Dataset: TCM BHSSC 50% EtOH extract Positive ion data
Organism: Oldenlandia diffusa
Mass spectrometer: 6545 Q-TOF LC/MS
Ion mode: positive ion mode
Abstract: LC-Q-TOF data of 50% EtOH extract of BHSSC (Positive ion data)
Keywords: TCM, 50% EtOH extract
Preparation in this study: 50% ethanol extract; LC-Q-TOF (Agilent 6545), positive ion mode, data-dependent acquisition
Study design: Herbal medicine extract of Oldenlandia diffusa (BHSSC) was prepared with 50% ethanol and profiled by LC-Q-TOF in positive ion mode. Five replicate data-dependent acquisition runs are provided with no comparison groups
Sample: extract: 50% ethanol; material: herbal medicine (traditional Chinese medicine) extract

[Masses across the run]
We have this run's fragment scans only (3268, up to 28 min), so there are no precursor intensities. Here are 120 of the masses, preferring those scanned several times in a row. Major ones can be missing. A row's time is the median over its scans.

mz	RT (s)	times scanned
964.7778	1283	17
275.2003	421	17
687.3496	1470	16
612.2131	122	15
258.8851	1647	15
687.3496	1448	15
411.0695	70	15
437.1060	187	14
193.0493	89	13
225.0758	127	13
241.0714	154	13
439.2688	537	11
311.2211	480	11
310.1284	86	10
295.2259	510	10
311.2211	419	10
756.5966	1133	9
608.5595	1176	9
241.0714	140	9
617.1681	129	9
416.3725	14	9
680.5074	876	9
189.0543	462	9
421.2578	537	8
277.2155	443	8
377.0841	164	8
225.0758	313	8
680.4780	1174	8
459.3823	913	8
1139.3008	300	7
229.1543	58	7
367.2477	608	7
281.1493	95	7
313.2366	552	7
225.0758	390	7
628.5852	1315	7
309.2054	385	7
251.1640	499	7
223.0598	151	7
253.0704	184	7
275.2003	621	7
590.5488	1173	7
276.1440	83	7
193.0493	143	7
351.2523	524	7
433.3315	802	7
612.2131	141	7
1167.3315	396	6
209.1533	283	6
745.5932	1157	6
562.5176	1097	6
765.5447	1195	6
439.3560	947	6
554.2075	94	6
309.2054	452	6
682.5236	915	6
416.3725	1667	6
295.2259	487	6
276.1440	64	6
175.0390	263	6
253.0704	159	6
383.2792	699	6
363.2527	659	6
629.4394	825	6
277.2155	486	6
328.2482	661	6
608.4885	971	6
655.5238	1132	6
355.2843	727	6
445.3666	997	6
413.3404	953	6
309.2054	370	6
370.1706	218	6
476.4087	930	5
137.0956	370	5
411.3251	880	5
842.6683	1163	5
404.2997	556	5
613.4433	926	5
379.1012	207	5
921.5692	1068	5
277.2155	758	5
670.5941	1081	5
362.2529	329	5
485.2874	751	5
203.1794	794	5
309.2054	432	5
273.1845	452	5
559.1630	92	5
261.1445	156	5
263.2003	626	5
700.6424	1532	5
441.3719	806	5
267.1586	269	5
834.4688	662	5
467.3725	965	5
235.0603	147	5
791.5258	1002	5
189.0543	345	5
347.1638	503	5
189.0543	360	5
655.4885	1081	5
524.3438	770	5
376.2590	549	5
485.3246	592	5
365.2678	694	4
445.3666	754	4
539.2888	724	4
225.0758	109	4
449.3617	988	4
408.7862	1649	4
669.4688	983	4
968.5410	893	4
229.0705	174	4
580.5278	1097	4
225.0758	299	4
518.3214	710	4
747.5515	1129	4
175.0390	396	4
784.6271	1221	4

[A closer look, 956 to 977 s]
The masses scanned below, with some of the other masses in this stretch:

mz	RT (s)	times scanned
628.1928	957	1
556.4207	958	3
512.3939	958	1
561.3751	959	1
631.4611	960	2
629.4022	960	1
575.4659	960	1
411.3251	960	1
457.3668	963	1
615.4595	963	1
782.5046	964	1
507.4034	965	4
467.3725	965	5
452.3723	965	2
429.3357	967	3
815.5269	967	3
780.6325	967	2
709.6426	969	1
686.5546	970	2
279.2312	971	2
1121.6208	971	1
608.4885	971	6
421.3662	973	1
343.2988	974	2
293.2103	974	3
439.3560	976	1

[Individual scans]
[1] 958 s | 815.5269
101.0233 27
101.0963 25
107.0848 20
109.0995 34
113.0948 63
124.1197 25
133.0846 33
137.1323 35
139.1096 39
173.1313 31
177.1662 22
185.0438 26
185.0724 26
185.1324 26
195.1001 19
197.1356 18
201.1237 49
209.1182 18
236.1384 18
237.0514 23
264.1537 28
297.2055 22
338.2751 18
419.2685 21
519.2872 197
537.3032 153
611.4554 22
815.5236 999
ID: Low-mass fragments fit 173.1313 C13H17+, 137.1323 C10H17+, 107.0848 C8H11+, 101.0233 C4H5O3+. Formula: undetermined. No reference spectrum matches.

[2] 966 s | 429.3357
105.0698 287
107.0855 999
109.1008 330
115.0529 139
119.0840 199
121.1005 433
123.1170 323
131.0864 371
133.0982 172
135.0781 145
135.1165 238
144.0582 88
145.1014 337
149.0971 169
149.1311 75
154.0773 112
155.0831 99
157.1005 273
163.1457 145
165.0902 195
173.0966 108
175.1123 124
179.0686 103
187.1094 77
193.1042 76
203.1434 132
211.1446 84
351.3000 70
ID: Ion formula C28H45O3+; adduct and structure open. Estimated probability 0.99.
Fragment ions:
105.0698 C8H9+
107.0855 C8H11+
109.1008 C8H13+
115.0529 C9H7+
119.0840 C9H11+
123.1170 C9H15+
135.1165 C10H15+
145.1014 C11H13+
149.1311 C11H17+
154.0773 C12H10+•
157.1005 C12H13+
165.0902 C10H13O2+
179.0686 C10H11O3+

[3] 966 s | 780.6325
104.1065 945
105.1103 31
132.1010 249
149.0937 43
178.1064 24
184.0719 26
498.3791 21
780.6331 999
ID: C46H86NO8+; most likely C46H86NO8 as [M]+. No structure assigned. Estimated probability 0.87.
Fragment ions:
104.1065 C5H14NO+
132.1010 C6H14NO2+
780.6331 precursor

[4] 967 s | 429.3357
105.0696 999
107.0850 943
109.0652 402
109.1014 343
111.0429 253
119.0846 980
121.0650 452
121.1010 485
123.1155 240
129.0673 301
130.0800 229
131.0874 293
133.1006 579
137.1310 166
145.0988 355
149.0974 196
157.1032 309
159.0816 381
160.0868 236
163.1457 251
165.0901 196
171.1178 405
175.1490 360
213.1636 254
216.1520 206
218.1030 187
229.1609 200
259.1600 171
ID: Ion formula C28H45O3+; adduct and structure open. Estimated probability 0.96.
Fragment ions:
105.0696 C8H9+
107.0850 C8H11+
109.0652 C7H9O+
109.1014 C8H13+
111.0429 C6H7O2+
119.0846 C9H11+
121.0650 C8H9O+
123.1155 C9H15+
137.1310 C10H17+
160.0868 C11H12O+•
165.0901 C10H13O2+
213.1636 C16H21+

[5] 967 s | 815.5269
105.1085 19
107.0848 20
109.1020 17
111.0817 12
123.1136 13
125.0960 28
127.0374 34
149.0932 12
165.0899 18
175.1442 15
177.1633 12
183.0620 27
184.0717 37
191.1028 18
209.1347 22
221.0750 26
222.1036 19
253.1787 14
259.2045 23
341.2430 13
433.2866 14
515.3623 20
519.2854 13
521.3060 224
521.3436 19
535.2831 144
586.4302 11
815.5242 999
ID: Low-mass fragments fit 125.0960 C8H13O+, 107.0848 C8H11+. Formula: undetermined. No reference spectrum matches.

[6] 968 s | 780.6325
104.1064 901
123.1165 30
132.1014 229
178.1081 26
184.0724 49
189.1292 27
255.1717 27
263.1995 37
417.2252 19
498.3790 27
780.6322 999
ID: C46H86NO8+; most likely C46H86NO8 as [M]+. No structure assigned. Estimated probability 0.86. Class: Glycerolipids.
Fragment ions:
104.1064 C5H14NO+
132.1014 C6H14NO2+
263.1995 C17H27O2+
780.6322 precursor

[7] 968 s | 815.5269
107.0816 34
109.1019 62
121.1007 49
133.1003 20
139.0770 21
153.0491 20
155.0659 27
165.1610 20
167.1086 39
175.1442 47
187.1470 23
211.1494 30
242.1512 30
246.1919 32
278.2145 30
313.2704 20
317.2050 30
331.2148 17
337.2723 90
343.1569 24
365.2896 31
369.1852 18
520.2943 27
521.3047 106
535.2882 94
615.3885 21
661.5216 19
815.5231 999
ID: Formula: undetermined. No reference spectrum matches.

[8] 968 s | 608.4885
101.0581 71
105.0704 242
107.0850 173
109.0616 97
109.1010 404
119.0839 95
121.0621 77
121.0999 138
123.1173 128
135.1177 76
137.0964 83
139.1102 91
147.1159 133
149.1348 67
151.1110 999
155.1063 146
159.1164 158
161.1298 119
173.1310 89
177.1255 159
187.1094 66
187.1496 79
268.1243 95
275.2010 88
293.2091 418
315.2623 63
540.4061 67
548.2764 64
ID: Low-mass fragments fit 173.1310 C13H17+, 159.1164 C12H15+, 155.1063 C9H15O2+, 151.1110 C10H15O+, 147.1159 C11H15+, 109.1010 C8H13+, 107.0850 C8H11+. Formula: undetermined. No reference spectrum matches.

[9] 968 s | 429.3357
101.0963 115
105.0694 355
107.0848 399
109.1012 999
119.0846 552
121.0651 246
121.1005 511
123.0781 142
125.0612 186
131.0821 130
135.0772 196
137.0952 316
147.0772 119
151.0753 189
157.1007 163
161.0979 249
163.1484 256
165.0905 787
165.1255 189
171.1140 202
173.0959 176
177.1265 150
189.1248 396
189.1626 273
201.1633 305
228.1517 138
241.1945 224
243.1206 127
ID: Ion formula C28H45O3+; adduct and structure open. Estimated probability 0.91.
Fragment ions:
101.0963 C6H13O+
105.0694 C8H9+
107.0848 C8H11+
109.1012 C8H13+
119.0846 C9H11+
121.0651 C8H9O+
137.0952 C9H13O+
151.0753 C9H11O2+
157.1007 C12H13+
165.0905 C10H13O2+
173.0959 C12H13O+
177.1265 C12H17O+
189.1626 C14H21+
201.1633 C15H21+
241.1945 C18H25+

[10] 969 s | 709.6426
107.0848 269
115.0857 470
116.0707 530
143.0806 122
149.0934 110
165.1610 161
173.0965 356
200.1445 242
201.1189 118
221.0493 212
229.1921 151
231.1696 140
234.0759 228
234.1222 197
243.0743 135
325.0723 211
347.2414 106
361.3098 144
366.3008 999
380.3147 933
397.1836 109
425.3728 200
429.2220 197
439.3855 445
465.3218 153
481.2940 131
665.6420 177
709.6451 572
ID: Low-mass fragments fit 143.0806 C6H11N2O2+, 115.0857 C5H11N2O+, 107.0848 C8H11+. Formula: undetermined. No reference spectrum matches.

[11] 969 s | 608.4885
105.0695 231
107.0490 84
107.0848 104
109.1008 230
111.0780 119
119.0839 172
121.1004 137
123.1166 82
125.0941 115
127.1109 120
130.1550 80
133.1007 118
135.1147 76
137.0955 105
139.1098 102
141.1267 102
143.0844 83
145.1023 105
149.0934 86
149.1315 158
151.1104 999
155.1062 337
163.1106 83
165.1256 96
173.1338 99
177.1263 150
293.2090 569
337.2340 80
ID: Low-mass fragments fit 163.1106 C11H15O+, 155.1062 C9H15O2+, 149.1315 C11H17+, 143.0844 C11H11+, 141.1267 C9H17O+, 137.0955 C9H13O+, 127.1109 C8H15O+, 123.1166 C9H15+, 109.1008 C8H13+, 107.0848 C8H11+, 107.0490 C7H7O+, 105.0695 C8H9+. Formula: undetermined. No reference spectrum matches.

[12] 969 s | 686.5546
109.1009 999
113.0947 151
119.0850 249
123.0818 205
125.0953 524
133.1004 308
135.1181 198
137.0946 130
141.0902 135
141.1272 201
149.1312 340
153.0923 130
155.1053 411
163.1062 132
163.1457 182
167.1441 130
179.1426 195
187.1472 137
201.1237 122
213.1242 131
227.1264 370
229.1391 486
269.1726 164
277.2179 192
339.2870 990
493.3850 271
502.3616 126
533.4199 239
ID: Best ion formula, uncertain: C39H76NO8+. Estimated probability 0.80.
Fragment ions:
109.1009 C8H13+
113.0947 C7H13O+
119.0850 C9H11+
125.0953 C8H13O+
137.0946 C9H13O+
141.0902 C8H13O2+
141.1272 C9H17O+
149.1312 C11H17+
155.1053 C9H15O2+
179.1426 C12H19O+
187.1472 C14H19+
227.1264 C12H19O4+
269.1726 C15H25O4+
339.2870 C21H39O3+

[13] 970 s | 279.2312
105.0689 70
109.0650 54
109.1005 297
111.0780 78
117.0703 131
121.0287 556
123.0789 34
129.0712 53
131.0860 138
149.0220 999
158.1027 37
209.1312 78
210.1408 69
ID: C18H31O2+; most likely C18H30O2 as [M+H]+. No structure assigned.

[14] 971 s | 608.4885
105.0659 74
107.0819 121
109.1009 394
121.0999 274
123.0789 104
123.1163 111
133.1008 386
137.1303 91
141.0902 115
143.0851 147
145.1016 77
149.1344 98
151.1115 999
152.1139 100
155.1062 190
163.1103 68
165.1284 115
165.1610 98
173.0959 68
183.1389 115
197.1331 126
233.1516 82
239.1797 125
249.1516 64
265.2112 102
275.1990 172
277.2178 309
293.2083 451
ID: Low-mass fragments fit 155.1062 C9H15O2+, 151.1115 C10H15O+, 143.0851 C11H11+, 141.0902 C8H13O2+, 123.1163 C9H15+, 109.1009 C8H13+. Formula: undetermined. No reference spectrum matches.

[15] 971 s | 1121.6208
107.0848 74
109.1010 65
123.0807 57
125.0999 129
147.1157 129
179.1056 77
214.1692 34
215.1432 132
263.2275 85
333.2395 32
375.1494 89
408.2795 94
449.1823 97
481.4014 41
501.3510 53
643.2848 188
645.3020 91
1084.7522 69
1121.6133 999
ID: Low-mass fragments fit 147.1157 C11H15+, 109.1010 C8H13+, 107.0848 C8H11+. Formula: undetermined. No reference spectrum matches.

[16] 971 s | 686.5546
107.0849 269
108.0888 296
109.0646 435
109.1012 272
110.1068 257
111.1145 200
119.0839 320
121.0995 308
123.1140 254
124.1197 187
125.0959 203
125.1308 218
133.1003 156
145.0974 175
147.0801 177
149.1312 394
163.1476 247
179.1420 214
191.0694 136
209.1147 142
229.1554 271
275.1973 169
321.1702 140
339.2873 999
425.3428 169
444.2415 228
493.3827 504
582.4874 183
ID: C39H76NO8+; most likely C39H72O8 as [M+NH4]+. No structure assigned.

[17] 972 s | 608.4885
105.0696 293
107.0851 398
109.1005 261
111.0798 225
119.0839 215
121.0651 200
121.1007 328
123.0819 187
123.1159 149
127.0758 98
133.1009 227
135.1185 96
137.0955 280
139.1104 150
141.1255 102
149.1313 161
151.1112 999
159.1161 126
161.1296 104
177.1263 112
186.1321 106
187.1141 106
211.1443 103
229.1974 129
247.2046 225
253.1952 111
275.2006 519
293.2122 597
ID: Low-mass fragments fit 159.1161 C12H15+, 151.1112 C10H15O+, 149.1313 C11H17+, 137.0955 C9H13O+, 123.1159 C9H15+, 111.0798 C7H11O+, 109.1005 C8H13+, 107.0851 C8H11+, 105.0696 C8H9+. Formula: undetermined. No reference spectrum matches.

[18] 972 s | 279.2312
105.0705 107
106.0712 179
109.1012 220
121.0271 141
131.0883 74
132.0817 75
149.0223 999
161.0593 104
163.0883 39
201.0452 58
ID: C18H31O2+; most likely C18H30O2 as [M+H]+. No structure assigned. Some main peaks are unassigned, so the spectrum may be mixed.

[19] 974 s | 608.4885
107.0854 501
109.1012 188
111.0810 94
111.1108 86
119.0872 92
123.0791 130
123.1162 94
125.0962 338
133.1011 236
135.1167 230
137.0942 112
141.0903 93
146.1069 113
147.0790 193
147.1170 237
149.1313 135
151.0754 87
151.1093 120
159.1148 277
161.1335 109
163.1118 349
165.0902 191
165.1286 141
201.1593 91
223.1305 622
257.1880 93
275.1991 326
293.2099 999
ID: Low-mass fragments fit 149.1313 C11H17+, 141.0903 C8H13O2+, 135.1167 C10H15+, 123.1162 C9H15+, 109.1012 C8H13+, 107.0854 C8H11+. Formula: undetermined. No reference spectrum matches.

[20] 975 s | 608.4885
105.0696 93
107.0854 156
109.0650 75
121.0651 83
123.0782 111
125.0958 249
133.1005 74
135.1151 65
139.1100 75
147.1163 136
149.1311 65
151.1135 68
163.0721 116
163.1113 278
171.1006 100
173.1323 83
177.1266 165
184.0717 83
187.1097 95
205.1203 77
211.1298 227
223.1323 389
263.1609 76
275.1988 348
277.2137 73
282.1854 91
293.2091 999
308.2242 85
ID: Low-mass fragments fit 171.1006 C9H15O3+, 163.1113 C11H15O+, 149.1311 C11H17+, 147.1163 C11H15+, 125.0958 C8H13O+, 107.0854 C8H11+, 105.0696 C8H9+. Formula: undetermined. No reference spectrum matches.

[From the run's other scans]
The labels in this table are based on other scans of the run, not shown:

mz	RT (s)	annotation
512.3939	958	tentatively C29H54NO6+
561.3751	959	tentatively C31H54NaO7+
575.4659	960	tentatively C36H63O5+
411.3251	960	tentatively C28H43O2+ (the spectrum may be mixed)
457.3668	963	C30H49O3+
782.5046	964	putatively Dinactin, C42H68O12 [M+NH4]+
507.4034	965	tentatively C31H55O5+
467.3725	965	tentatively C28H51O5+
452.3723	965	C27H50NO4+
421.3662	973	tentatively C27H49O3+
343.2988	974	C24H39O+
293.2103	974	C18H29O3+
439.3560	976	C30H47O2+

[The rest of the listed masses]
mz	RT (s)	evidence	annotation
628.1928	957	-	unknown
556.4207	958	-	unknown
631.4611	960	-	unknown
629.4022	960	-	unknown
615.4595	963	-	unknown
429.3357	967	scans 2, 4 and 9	C28H45O3+
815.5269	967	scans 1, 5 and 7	unknown
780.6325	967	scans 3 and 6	probably C46H86NO8 [M]+
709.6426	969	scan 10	unknown
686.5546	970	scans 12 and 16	probably C39H72O8 [M+NH4]+
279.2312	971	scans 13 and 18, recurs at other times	probably C18H30O2 [M+H]+ (perhaps background, or a peak's tail)
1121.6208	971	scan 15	unknown
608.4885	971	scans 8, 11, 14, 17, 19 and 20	unknown